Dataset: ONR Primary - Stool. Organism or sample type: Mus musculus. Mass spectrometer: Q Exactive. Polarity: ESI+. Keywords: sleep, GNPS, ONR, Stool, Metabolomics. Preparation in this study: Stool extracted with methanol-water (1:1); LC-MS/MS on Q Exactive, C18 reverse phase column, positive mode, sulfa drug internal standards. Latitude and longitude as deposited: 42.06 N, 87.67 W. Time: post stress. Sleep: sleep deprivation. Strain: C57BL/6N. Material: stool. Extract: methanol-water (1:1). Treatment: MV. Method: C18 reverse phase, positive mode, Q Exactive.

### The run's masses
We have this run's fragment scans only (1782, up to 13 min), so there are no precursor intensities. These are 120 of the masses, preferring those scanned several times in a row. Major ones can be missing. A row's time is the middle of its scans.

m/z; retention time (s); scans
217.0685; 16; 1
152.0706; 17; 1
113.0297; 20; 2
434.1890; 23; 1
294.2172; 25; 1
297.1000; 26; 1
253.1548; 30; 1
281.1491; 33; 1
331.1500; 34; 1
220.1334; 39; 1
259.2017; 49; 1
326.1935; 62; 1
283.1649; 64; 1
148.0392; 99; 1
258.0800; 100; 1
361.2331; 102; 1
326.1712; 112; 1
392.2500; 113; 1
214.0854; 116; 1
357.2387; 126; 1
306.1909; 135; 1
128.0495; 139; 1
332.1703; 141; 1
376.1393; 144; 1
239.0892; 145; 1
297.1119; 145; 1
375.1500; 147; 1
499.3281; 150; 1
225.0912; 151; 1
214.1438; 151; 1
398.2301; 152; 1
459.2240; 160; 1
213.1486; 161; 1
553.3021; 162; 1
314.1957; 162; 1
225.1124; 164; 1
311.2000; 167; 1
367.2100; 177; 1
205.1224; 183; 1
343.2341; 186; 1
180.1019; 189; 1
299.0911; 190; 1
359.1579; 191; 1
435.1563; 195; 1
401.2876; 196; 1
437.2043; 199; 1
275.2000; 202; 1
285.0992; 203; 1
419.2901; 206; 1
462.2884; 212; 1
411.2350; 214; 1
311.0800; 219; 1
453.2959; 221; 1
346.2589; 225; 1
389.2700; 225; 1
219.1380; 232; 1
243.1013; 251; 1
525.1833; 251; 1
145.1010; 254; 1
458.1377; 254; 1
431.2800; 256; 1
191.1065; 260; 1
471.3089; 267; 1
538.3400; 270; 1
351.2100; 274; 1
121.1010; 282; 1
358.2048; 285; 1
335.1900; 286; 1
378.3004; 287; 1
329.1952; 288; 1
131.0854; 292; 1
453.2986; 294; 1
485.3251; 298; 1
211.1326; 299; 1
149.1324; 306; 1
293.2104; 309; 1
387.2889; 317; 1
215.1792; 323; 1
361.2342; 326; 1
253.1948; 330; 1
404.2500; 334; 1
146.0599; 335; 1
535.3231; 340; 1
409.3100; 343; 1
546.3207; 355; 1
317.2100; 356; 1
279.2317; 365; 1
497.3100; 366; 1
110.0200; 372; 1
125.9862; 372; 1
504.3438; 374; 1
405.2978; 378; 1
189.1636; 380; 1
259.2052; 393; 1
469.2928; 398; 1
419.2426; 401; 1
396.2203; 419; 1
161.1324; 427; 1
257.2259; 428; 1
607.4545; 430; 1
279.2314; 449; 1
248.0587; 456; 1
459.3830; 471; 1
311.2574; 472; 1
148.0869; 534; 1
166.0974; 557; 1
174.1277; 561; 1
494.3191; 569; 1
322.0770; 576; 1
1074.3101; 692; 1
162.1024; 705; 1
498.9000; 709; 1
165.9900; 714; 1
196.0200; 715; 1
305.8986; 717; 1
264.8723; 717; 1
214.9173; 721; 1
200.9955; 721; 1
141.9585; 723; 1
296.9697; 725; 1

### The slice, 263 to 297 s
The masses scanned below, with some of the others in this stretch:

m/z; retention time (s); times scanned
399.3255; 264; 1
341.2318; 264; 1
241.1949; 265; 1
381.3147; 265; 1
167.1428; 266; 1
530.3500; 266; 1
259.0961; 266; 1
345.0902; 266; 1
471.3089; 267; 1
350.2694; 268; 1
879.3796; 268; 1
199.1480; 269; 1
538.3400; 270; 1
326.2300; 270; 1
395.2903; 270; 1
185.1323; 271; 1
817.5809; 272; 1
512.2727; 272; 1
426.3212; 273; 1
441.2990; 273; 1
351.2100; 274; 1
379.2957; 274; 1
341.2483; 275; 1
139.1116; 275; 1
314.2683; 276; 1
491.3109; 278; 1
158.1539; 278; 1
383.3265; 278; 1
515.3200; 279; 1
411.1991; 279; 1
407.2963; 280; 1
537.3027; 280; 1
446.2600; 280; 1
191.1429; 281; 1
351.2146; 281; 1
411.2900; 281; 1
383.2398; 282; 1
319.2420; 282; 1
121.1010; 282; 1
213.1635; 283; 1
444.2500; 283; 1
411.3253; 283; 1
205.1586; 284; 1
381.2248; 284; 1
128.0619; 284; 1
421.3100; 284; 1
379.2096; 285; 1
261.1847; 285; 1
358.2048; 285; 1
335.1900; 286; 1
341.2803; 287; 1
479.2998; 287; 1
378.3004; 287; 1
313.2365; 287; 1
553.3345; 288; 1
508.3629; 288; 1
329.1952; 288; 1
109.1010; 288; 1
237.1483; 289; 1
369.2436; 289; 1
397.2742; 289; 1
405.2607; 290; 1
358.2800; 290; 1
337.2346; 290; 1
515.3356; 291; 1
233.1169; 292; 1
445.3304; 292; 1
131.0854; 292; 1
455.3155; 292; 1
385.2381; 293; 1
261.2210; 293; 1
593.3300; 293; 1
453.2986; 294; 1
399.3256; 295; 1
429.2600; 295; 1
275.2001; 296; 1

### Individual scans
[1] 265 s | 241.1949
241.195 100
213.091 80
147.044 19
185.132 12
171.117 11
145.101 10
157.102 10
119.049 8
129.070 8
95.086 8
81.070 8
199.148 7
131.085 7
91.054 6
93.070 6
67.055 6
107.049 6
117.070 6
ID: Neutral losses: C4H8 to 185.132. The ion is C18H25+. This scan alone may not settle the call.

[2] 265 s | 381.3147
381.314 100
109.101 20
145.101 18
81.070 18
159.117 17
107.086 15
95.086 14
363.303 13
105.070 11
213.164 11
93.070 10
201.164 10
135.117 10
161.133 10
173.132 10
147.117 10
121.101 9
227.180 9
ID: Neutral losses: H2O to 363.303. Small ions: 159.117 C12H15+, 145.101 C11H13+, 109.101 C8H13+, 107.086 C8H11+, 81.070 C6H9+. No formula scored well. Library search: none.

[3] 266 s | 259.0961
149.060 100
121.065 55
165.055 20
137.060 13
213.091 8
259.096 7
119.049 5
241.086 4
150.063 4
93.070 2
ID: Assigned ions: 149.060 C9H9O2+, 121.065 C8H9O+. C15H14O4, seen as [M+H]+; assigned to O-Desmethylangolensin, CC(C(=O)c1ccc(O)cc1O)c1ccc(O)cc1. Confidence 0.97. Class: Stilbenes.
Ranked candidates for C15H14O4 [M+H]+:
O-Desmethylangolensin, CC(C(=O)c1ccc(O)cc1O)c1ccc(O)cc1: 0.97
something else: 0.03

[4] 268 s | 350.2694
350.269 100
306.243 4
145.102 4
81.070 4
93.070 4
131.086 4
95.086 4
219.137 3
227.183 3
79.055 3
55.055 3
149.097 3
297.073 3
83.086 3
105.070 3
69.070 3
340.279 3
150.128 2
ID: Peaks explained: 306.243 C19H32NO2+, 131.086 C10H11+, 93.070 C7H9+, 81.070 C6H9+. Tentative composition C21H36NO3+. Confidence 0.80.

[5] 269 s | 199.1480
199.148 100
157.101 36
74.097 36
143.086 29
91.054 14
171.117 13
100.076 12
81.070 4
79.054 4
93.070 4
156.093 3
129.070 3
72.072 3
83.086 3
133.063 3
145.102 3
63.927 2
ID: The ion is C15H19+. Confidence 1.00.

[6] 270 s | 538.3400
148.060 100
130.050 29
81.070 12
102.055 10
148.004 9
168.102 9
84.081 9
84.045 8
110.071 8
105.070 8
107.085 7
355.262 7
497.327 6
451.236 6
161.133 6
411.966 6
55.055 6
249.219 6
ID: Fragments: 148.060 C5H10NO4+, 130.050 C5H8NO3+, 102.055 C4H8NO2+, 81.070 C6H9+. Ion C29H48NO8+, likely [M+H]+ of C29H47NO8; structure open. Confidence 0.90. Class: Steroids and steroid derivatives.

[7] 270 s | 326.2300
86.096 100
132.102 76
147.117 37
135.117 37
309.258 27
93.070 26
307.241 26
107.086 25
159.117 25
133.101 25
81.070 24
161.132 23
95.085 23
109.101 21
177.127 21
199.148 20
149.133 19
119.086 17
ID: Assigned product ions: 147.117 C11H15+, 135.117 C10H15+, 132.102 C6H14NO2+, 107.086 C8H11+, 93.070 C7H9+, 86.096 C5H12N+. The ion is C18H32NO4+. Confidence 1.00. Class: Carboxylic acids and derivatives.
Ranked candidates for C18H31NO4 [M+H]+:
N-<9,10-dihydrojasmonoyl>-(S)-isoleucine, CCCCCC1C(=O)CCC1CC(=O)NC(C(=O)O)C(C)CC: 0.21
something else: 0.79

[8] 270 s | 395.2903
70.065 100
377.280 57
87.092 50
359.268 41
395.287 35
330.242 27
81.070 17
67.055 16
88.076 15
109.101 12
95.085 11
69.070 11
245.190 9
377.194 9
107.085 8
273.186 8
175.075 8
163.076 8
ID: Assigned ions: 377.280 C22H37N2O3+, 359.268 C22H35N2O2+, 87.092 C4H11N2+, 70.065 C4H8N+. The ion is C22H39N2O4+. Confidence 0.97.

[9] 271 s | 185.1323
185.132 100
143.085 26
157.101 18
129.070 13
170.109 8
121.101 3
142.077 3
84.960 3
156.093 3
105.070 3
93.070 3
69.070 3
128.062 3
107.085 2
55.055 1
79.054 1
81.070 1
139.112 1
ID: Fragment formulas: 157.101 C12H13+, 143.085 C11H11+, 129.070 C10H9+. The ion is C14H17+. Confidence 1.00.

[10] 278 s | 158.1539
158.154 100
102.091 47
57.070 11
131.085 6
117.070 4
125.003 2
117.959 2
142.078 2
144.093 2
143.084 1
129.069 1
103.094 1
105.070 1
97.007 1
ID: Neutral losses: C4H8 to 102.091. Ion C9H20NO+, likely [M+H]+ of C9H19NO; structure open. This scan alone may not settle the call. Confidence 0.76.

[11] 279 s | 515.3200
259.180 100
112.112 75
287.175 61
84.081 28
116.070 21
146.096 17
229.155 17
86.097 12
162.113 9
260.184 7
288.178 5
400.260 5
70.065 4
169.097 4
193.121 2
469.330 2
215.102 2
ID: Fragments: 287.175 C17H23N2O2+, 259.180 C16H23N2O+, 112.112 C7H14N+, 84.081 C5H10N+. Ion C28H43N4O5+, likely [M+H]+ of C28H42N4O5; structure open. Confidence 0.84.

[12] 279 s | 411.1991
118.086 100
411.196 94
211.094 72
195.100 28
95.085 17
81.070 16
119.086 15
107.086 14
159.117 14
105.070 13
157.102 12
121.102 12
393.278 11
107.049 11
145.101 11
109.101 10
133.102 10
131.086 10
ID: Small ions: 119.086 C9H11+, 118.086 C5H12NO2+, 107.086 C8H11+, 95.085 C7H11+, 81.070 C6H9+. No formula scored well. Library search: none.

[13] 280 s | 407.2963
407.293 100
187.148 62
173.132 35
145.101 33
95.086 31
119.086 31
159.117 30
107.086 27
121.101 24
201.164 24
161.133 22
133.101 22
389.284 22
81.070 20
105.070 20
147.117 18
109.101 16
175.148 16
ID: Assigned product ions: 187.148 C14H19+, 173.132 C13H17+. Precursor ion composition C28H39O2+; no structure assigned.

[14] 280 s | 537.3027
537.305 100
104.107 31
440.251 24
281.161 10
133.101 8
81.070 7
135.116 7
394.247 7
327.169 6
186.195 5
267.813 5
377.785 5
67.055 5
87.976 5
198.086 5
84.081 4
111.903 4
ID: Elutes with scan 11, and the two masses fit one molecule, C28H42N4O5, as [M+H]+ there and [M+Na]+ here. So this ion is probably C28H42N4NaO5+.

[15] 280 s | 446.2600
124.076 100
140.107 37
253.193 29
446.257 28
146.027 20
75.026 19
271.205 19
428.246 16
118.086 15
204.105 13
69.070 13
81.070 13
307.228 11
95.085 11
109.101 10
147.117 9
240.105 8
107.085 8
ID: Small ions: 140.107 C8H14NO+, 118.086 C5H12NO2+, 95.085 C7H11+, 81.070 C6H9+, 69.070 C5H9+. No formula scored well. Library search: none.

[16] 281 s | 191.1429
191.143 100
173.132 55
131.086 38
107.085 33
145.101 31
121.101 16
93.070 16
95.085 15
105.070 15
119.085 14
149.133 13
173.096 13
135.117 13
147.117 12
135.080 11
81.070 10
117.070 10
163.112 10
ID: Fragments: 173.132 C13H17+, 145.101 C11H13+, 131.086 C10H11+, 121.101 C9H13+, 107.085 C8H11+, 93.070 C7H9+. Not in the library, but it fragments like b-Caryophyllene oxide (C=C1CCC2OC2(C)CCC2C1CC2(C)C) offset by -30.0470 = -C2H6. So [M+H]+ of C13H18O. Treat the relationship as a lead only.

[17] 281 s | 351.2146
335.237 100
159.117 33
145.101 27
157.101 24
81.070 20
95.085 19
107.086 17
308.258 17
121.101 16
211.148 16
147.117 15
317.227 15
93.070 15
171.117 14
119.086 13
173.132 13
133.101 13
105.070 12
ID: Assigned ions: 159.117 C12H15+, 157.101 C12H13+, 145.101 C11H13+. Tentative composition C20H31O5+. Confidence 0.64.

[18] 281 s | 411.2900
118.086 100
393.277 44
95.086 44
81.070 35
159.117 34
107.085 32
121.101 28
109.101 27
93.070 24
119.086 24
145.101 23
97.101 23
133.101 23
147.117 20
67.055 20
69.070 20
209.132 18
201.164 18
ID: Small ions: 159.117 C12H15+, 118.086 C5H12NO2+, 107.085 C8H11+, 95.086 C7H11+, 81.070 C6H9+. No formula scored well. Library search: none.

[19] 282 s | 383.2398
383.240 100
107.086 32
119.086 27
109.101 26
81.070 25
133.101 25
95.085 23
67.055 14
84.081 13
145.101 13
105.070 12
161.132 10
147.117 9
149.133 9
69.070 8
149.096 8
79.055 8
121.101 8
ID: Small ions: 133.101 C10H13+, 119.086 C9H11+, 109.101 C8H13+, 107.086 C8H11+, 81.070 C6H9+. No formula scored well. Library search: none.

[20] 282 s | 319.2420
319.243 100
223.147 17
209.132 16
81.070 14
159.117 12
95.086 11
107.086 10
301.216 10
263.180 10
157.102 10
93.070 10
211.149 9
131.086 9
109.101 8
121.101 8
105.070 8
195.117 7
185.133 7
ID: Neutral losses: C4H8 to 263.180. Tentative composition C24H31+. This scan alone may not settle the call. Confidence 0.71.

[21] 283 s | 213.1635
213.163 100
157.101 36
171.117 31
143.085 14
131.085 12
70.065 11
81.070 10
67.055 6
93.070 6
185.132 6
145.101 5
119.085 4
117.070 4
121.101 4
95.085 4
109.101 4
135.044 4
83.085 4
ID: Neutral losses: C2H4 to 185.132, C3H6 to 171.117, C4H8 to 157.101, C5H8 to 145.101. Small ions: 171.117 C13H15+, 157.101 C12H13+, 143.085 C11H11+, 131.085 C10H11+, 81.070 C6H9+. No formula scored well. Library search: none.

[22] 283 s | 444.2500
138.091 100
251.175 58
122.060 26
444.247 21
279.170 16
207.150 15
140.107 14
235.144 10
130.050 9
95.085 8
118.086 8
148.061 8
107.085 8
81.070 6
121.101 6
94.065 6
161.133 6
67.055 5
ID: Small ions: 140.107 C8H14NO+, 138.091 C8H12NO+, 130.050 C5H8NO3+, 122.060 C7H8NO+, 95.085 C7H11+. Candidate ion formulas, none certain: C24H34N3O5+, score 0.12. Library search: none.

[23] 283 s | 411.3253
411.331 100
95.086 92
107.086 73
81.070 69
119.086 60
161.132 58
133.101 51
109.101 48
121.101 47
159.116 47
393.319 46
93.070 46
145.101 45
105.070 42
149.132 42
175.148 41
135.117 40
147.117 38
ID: Small ions: 161.132 C12H17+, 119.086 C9H11+, 107.086 C8H11+, 95.086 C7H11+, 81.070 C6H9+. No formula scored well. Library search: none.

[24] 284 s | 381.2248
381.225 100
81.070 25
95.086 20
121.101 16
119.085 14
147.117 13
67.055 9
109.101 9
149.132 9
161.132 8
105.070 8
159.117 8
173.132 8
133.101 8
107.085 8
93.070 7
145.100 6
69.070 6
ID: Small ions: 147.117 C11H15+, 121.101 C9H13+, 119.085 C9H11+, 95.086 C7H11+, 81.070 C6H9+. No formula scored well. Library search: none.

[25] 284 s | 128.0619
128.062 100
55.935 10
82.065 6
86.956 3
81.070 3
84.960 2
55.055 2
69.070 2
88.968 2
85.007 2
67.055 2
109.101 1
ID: Likely inorganic or metal-containing ion. This scan alone may not settle the call. Confidence 0.78.

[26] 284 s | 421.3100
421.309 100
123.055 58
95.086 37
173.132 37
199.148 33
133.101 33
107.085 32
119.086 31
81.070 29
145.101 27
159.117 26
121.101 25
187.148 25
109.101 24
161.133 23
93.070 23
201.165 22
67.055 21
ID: The ion is C29H41O2+. This scan alone may not settle the call. Confidence 0.97.

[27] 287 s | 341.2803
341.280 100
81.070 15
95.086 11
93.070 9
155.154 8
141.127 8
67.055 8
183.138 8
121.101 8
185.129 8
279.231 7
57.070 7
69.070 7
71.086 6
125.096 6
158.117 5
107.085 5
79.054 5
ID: Assigned product ions: 155.154 C9H19N2+, 141.127 C9H17O+, 95.086 C7H11+, 93.070 C7H9+, 81.070 C6H9+, 67.055 C5H7+. Tentative composition C19H37N2O3+. Confidence 0.70.

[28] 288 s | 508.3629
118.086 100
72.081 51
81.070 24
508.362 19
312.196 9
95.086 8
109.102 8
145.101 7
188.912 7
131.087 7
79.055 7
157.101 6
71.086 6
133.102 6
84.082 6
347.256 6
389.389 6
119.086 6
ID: Ion C29H50NO6+, likely [M+H]+ of C29H49NO6; structure open. Confidence 0.88.
Ranked candidates for C29H49NO6 [M+H]+:
CC(C)C(NC1CCC2(C)C(C1)CC(O)C1C2CC(O)C2(C)C(C(C)CCC(=O)O)CCC12)C(=O)O (in silico): 0.14
something else: 0.86

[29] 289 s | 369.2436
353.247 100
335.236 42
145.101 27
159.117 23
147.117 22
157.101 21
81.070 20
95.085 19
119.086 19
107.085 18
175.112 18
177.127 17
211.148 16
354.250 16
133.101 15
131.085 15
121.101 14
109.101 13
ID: Fragment formulas: 159.117 C12H15+, 147.117 C11H15+, 145.101 C11H13+. Level 3: related to the [M+H-H2O]+ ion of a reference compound, CC(C=CC(=O)O)C1CCC2C3C(=O)CC4CC(O)CCC4(C)C3CCC12C, with -H2 (-2.0157 Da). Ion formula C24H33O3+. The formula is firmer than the structure.

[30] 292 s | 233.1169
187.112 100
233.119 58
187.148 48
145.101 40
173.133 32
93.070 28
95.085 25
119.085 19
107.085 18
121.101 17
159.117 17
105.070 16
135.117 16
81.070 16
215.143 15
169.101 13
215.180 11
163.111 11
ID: Assigned ions: 187.112 C13H15O+, 145.101 C11H13+. The ion is C14H17O3+. Confidence 1.00.

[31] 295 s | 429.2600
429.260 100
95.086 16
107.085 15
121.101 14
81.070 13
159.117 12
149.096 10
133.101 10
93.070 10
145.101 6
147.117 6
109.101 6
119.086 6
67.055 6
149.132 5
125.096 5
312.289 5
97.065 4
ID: Fragments: 121.101 C9H13+, 107.085 C8H11+, 95.086 C7H11+. Ion C24H38NaO5+, likely [M+Na]+ of C24H38O5; structure open. Confidence 0.94. Class: Steroids and steroid derivatives.

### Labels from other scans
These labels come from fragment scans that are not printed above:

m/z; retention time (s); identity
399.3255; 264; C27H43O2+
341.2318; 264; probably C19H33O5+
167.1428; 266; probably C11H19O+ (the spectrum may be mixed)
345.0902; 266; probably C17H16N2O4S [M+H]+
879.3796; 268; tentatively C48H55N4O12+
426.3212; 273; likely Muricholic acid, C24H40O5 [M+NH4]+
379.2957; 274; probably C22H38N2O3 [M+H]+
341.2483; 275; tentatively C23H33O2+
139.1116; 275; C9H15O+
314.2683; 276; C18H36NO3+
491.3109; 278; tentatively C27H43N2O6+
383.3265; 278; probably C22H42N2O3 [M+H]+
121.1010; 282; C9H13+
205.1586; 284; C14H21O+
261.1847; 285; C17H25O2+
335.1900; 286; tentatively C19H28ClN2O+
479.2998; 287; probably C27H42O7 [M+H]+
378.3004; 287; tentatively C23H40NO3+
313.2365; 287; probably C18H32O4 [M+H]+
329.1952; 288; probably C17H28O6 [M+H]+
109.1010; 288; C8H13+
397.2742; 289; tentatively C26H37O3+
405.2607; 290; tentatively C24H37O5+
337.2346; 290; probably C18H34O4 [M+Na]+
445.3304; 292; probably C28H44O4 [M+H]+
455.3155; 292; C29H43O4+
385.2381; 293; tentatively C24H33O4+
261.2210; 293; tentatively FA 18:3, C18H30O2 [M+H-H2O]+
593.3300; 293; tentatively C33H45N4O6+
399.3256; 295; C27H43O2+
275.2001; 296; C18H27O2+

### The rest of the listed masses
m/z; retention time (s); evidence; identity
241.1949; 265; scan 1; probably C18H25+
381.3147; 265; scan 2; unknown
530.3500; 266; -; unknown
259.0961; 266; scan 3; O-Desmethylangolensin, C15H14O4 [M+H]+
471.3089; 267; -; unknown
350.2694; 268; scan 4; tentatively C21H36NO3+
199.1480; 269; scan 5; C15H19+
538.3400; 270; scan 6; probably C29H47NO8 [M+H]+
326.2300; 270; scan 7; C18H32NO4+
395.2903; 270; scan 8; C22H39N2O4+
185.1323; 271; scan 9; C14H17+
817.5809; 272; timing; probably [2M+H]+ of the molecule that gives 426.3212 (likely Muricholic acid)
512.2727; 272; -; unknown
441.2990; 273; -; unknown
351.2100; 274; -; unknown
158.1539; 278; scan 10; probably C9H19NO [M+H]+
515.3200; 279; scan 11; probably C28H42N4O5 [M+H]+
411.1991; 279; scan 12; unknown
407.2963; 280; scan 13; C28H39O2+
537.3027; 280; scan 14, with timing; probably [M+Na]+ of the molecule that gives 515.3200 (C28H42N4O5)
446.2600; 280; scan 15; unknown
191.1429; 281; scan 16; probably C13H18O [M+H]+
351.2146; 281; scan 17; tentatively C20H31O5+
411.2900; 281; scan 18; unknown
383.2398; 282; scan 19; unknown
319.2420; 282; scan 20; tentatively C24H31+
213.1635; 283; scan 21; unknown
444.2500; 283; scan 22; unknown
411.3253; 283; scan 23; unknown
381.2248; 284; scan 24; unknown
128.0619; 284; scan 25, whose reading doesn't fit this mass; unknown
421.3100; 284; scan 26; probably C29H41O2+
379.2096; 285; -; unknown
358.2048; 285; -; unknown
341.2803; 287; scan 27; tentatively C19H37N2O3+
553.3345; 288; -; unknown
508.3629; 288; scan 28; probably C29H49NO6 [M+H]+
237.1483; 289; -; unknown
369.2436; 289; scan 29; C24H33O3+
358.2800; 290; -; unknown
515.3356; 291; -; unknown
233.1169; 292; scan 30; C14H17O3+
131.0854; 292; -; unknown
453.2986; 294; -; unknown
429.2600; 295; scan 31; probably C24H38O5 [M+Na]+

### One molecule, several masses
- At 273 s, 2 masses probably come from one molecule, likely Muricholic acid (C24H40O5): 426.3212 [M+NH4]+ and 817.5809 [2M+H]+.
- At 279 s, 2 masses probably come from one molecule, C28H42N4O5: 515.3200 [M+H]+ and 537.3027 [M+Na]+.